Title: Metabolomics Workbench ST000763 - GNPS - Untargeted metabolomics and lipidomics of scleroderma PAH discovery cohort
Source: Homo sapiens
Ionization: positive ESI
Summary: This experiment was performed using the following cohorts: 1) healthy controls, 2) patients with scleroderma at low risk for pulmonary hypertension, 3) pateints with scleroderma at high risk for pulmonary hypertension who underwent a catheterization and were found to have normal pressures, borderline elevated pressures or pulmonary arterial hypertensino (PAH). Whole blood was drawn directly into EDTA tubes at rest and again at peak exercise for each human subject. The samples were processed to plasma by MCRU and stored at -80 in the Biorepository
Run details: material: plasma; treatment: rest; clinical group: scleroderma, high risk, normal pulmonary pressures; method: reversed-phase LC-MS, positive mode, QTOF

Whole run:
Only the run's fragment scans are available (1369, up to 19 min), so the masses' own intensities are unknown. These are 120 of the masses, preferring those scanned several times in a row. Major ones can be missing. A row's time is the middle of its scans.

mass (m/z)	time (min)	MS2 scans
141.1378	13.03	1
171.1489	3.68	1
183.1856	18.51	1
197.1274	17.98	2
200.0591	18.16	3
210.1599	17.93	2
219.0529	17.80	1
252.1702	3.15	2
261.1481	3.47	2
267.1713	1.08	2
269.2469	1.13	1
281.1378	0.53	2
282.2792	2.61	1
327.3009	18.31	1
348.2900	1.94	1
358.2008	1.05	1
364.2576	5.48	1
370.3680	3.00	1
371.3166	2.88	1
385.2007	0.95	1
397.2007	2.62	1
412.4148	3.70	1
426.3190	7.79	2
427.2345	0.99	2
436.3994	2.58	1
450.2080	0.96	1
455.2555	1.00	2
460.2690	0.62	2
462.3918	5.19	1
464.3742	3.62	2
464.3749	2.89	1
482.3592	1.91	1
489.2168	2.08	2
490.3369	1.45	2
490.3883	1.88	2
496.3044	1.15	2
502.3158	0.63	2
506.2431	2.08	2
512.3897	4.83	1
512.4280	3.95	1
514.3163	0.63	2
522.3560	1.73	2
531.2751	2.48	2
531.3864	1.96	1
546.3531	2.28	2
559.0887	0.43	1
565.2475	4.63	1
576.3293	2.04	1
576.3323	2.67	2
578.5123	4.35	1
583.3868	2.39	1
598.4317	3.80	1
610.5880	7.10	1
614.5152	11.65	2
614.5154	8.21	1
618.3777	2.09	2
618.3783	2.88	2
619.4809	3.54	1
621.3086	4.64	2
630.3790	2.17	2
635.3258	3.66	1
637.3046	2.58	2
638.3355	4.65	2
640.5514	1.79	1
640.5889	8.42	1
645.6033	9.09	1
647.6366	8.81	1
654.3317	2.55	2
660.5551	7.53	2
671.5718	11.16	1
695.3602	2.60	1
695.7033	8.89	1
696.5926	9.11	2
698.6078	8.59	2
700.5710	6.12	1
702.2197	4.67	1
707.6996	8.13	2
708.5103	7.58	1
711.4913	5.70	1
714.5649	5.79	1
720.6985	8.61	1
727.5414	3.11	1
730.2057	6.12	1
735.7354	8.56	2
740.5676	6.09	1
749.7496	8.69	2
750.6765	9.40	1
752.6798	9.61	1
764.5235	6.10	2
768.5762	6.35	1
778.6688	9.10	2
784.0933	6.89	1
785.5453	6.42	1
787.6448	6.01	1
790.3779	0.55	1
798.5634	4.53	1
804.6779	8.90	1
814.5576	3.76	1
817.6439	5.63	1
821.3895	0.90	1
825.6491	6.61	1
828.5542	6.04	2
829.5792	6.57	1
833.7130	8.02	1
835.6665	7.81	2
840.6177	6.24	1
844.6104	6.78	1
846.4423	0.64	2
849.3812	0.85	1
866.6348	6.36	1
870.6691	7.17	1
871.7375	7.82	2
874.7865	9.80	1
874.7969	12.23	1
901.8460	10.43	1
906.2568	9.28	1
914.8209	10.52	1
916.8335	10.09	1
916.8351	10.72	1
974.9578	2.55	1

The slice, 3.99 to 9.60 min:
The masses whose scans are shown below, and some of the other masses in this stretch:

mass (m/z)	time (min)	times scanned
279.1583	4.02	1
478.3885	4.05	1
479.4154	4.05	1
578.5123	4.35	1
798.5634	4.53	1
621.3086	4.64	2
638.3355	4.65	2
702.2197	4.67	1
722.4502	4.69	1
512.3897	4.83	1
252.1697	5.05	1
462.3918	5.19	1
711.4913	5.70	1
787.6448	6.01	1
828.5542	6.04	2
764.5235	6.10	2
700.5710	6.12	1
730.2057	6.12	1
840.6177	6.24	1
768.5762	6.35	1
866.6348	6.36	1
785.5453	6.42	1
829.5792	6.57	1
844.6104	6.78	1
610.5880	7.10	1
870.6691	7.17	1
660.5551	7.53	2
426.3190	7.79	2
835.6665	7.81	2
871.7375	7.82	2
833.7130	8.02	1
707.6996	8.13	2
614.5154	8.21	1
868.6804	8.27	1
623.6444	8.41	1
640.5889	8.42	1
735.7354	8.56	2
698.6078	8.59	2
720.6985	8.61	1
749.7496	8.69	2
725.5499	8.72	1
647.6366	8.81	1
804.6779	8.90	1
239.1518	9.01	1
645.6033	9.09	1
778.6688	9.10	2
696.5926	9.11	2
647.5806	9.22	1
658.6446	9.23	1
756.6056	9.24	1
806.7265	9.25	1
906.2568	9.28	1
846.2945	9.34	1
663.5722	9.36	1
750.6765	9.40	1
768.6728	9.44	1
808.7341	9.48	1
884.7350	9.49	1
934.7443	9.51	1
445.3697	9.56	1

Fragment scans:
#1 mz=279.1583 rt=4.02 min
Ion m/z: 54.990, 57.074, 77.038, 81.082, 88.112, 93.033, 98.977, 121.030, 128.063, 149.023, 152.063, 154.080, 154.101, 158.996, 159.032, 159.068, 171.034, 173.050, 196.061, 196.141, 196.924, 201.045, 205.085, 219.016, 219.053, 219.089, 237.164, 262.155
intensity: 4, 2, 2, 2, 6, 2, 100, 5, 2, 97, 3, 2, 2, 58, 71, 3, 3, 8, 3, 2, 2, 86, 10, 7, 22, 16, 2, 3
Reads as calcium adduct ion (CaC10H27N2O4+).

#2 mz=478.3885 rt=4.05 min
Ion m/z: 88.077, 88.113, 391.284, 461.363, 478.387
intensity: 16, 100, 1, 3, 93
Ion formula probably C29H52NO4+. A better scan would help confirm this.

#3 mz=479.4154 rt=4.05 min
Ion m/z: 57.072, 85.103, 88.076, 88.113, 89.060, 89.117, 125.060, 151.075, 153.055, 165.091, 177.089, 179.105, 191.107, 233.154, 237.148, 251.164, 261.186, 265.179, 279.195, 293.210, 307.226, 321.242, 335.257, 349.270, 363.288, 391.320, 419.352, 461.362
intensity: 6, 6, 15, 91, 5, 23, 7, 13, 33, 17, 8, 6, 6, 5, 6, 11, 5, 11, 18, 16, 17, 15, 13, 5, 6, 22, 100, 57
Low-mass fragments fit 89.060 C4H9O2+, 88.076 C4H10NO+. No formula scored well. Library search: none.

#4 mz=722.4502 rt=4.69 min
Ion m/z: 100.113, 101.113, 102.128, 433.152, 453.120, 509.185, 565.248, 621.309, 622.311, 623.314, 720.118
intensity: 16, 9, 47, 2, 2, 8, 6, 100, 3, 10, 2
Low-mass fragments fit 102.128 C6H16N+, 100.113 C6H14N+. No formula scored well. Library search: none.

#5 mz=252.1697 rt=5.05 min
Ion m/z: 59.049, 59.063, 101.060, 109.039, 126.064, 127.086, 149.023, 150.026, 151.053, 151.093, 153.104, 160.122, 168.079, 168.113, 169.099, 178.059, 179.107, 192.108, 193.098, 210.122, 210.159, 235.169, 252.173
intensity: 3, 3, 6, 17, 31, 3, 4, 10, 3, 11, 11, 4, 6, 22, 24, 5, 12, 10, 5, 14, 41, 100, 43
Precursor loses C2H2O to 210.159, C3H6 to 210.122. Low-mass fragments fit 168.113 C8H14N3O+, 109.039 C5H5N2O+, 101.060 C5H9O2+. No formula scored well. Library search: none.

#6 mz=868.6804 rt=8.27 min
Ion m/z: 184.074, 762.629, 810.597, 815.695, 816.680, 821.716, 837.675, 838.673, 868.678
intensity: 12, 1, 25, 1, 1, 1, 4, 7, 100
A weak lead: PC 40:0, C48H96NO8P, [M+Na]+.

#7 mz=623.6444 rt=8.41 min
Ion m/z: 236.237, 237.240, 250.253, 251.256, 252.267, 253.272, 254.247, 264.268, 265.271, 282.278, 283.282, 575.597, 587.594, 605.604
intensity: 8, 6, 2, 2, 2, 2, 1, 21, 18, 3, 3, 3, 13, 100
Ion formula probably C40H83N2O2+. This ion alone may not settle the call. Much of the strong signal is not assigned to this ion.

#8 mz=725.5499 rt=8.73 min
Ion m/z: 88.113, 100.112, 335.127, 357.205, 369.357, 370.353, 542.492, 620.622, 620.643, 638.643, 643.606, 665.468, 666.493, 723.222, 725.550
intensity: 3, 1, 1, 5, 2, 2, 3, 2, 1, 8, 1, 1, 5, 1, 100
Ion formula probably C47H74NaO4+. This ion alone may not settle the call.

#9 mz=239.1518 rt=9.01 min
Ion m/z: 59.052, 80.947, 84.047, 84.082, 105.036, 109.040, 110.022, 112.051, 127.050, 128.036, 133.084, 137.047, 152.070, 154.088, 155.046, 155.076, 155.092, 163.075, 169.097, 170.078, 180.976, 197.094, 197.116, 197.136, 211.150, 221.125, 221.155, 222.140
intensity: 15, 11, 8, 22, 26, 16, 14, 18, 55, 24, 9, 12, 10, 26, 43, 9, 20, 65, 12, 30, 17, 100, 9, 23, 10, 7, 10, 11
Low-mass fragments fit 127.050 C5H7N2O2+, 109.040 C5H5N2O+. No formula scored well. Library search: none.

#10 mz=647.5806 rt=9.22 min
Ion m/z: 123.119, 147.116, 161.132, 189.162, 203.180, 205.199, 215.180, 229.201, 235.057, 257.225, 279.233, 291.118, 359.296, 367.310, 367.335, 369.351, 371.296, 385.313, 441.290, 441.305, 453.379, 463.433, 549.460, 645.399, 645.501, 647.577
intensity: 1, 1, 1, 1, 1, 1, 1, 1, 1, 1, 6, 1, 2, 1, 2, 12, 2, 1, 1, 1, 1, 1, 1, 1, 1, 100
A weak lead: CE 18:3, C45H74O2, [M+H]+.

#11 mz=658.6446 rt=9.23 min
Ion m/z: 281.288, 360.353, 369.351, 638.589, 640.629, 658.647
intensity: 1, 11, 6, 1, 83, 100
Composition C42H85NNaO2+; not identified further. This ion alone may not settle the call.

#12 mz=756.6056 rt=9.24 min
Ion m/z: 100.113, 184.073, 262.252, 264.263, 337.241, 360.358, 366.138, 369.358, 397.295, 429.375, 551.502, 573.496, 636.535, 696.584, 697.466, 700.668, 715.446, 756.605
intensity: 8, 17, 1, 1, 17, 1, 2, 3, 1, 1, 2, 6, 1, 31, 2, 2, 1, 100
Precursor loses C2H4O2 to 696.584. Low-mass fragments fit 100.113 C6H14N+. No formula scored well. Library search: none.

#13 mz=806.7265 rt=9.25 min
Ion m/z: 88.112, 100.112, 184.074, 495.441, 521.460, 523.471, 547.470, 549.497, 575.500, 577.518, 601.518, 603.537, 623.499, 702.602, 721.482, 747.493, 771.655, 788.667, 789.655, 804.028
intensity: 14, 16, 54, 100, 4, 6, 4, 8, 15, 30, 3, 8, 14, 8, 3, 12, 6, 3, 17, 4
Low-mass fragments fit 100.112 C6H14N+, 88.112 C5H14N+. No formula scored well. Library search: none.

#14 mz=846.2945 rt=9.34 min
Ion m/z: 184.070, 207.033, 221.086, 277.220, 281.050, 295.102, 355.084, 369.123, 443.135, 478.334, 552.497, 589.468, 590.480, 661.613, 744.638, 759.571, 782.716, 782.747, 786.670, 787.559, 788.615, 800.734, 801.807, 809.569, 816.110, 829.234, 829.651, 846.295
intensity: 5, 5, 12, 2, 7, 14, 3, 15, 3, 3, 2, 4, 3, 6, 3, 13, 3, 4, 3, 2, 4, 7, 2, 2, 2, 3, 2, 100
Likely siloxane background ion. A better scan would help confirm this.

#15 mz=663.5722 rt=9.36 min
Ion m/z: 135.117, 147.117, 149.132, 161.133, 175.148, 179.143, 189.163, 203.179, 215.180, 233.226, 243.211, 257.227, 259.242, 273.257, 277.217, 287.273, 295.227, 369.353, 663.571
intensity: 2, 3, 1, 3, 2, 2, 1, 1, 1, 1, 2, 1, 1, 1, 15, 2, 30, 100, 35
Ion C45H75O3+, likely [M+H]+ of C45H74O3; structure open. Class: Steroids and steroid derivatives.
Possible structures for C45H74O3 [M+H]+ (probability):
- CCCCCc1oc(CCCCCCC(=O)OC2CCC3(C)C(=CCC4C3CCC3(C)C(C(C)CCCC(C)C)CCC43)C2)c(C)c1C, p=0.14
- something else, p=0.86

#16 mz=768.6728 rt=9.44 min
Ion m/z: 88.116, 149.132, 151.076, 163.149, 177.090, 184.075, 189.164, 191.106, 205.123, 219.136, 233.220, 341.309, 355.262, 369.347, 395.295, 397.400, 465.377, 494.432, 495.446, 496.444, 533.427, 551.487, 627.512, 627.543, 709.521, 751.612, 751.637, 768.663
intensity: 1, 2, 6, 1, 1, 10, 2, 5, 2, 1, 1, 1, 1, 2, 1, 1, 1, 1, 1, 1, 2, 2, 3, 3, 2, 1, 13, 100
Low-mass fragments fit 149.132 C11H17+. No formula scored well. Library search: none.

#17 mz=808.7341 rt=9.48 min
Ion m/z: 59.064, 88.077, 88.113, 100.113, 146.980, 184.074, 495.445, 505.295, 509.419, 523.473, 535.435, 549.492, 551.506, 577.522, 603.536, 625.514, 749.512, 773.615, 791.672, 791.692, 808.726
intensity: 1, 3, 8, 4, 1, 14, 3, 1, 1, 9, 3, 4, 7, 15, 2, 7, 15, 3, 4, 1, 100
Low-mass fragments fit 88.113 C5H14N+, 88.077 C4H10NO+. No formula scored well. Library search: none.

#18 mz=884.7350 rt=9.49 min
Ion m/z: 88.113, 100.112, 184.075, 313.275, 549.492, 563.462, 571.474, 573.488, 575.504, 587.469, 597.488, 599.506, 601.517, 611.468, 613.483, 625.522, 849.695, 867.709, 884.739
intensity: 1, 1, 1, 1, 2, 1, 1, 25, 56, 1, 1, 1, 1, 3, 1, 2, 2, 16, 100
Precursor loses NH3 to 867.709. Ion formula probably C55H98NO7+.

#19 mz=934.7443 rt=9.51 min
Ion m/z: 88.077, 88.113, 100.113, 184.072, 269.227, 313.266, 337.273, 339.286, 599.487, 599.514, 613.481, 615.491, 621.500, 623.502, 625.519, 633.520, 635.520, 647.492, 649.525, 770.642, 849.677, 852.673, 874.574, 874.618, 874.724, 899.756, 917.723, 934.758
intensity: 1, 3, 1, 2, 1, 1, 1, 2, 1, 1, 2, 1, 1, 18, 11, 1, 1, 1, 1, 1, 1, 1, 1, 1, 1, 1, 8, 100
Ion C59H100NO7+, likely [M+NH4]+ of C59H96O7; structure open. Class: Glycerolipids.

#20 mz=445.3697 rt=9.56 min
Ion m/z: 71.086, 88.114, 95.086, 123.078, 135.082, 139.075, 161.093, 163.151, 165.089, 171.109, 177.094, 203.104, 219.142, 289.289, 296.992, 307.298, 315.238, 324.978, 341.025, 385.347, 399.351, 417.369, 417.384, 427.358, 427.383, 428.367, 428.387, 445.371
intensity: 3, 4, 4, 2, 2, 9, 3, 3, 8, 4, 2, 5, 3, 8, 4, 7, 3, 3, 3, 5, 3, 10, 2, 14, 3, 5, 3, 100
Precursor loses H2O to 427.358, C2H4O2 to 385.347. Low-mass fragments fit 95.086 C7H11+, 71.086 C5H11+. No formula scored well. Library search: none.

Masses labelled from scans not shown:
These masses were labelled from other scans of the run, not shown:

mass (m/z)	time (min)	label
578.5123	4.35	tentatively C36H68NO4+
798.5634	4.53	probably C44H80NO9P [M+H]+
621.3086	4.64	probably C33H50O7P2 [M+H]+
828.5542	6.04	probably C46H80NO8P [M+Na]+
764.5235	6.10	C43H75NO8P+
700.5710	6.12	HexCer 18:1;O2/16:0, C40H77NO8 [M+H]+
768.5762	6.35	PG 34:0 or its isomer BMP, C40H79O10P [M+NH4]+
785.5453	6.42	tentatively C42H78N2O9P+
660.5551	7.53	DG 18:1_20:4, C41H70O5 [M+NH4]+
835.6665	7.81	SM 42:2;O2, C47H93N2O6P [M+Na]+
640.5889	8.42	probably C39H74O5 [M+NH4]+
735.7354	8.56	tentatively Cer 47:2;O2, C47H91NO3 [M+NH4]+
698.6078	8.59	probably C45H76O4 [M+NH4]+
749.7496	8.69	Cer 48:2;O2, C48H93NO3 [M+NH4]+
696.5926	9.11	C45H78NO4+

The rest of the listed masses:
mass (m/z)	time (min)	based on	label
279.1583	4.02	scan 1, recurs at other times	probably a calcium adduct ion (perhaps background, or a peak's tail)
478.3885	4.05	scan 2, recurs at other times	tentatively C29H52NO4+ (perhaps background, or a peak's tail)
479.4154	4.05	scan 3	unknown
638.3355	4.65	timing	probably [M+NH4]+ of the molecule that gives 621.3086 (C33H50O7P2)
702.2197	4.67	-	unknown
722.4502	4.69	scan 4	unknown
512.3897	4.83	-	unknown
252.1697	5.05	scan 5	unknown
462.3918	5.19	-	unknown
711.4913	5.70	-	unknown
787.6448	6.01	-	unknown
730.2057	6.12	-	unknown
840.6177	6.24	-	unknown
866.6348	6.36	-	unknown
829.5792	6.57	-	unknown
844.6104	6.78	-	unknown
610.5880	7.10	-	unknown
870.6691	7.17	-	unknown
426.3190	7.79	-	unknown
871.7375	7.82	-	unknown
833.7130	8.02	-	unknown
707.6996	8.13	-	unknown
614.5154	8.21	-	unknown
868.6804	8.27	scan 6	tentatively PC 40:0, C48H96NO8P [M+Na]+
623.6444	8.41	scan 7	tentatively C40H83N2O2+ (the spectrum may be mixed)
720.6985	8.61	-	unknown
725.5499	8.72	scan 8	tentatively C47H74NaO4+
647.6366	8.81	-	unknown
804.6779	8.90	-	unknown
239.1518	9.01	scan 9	unknown
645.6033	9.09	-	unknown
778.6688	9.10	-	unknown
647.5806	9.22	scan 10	tentatively CE 18:3, C45H74O2 [M+H]+
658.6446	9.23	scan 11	probably C42H85NNaO2+
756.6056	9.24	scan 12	unknown
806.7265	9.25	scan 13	unknown
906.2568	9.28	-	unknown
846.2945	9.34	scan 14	probably a siloxane background ion
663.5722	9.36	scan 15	probably C45H74O3 [M+H]+
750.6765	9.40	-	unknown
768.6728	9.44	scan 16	unknown
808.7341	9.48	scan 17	unknown
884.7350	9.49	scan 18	tentatively C55H98NO7+
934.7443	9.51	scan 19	probably C59H96O7 [M+NH4]+
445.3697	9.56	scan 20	unknown

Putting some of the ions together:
- At 4.64 min, 2 masses probably come from one molecule, C33H50O7P2: 621.3086 [M+H]+ and 638.3355 [M+NH4]+.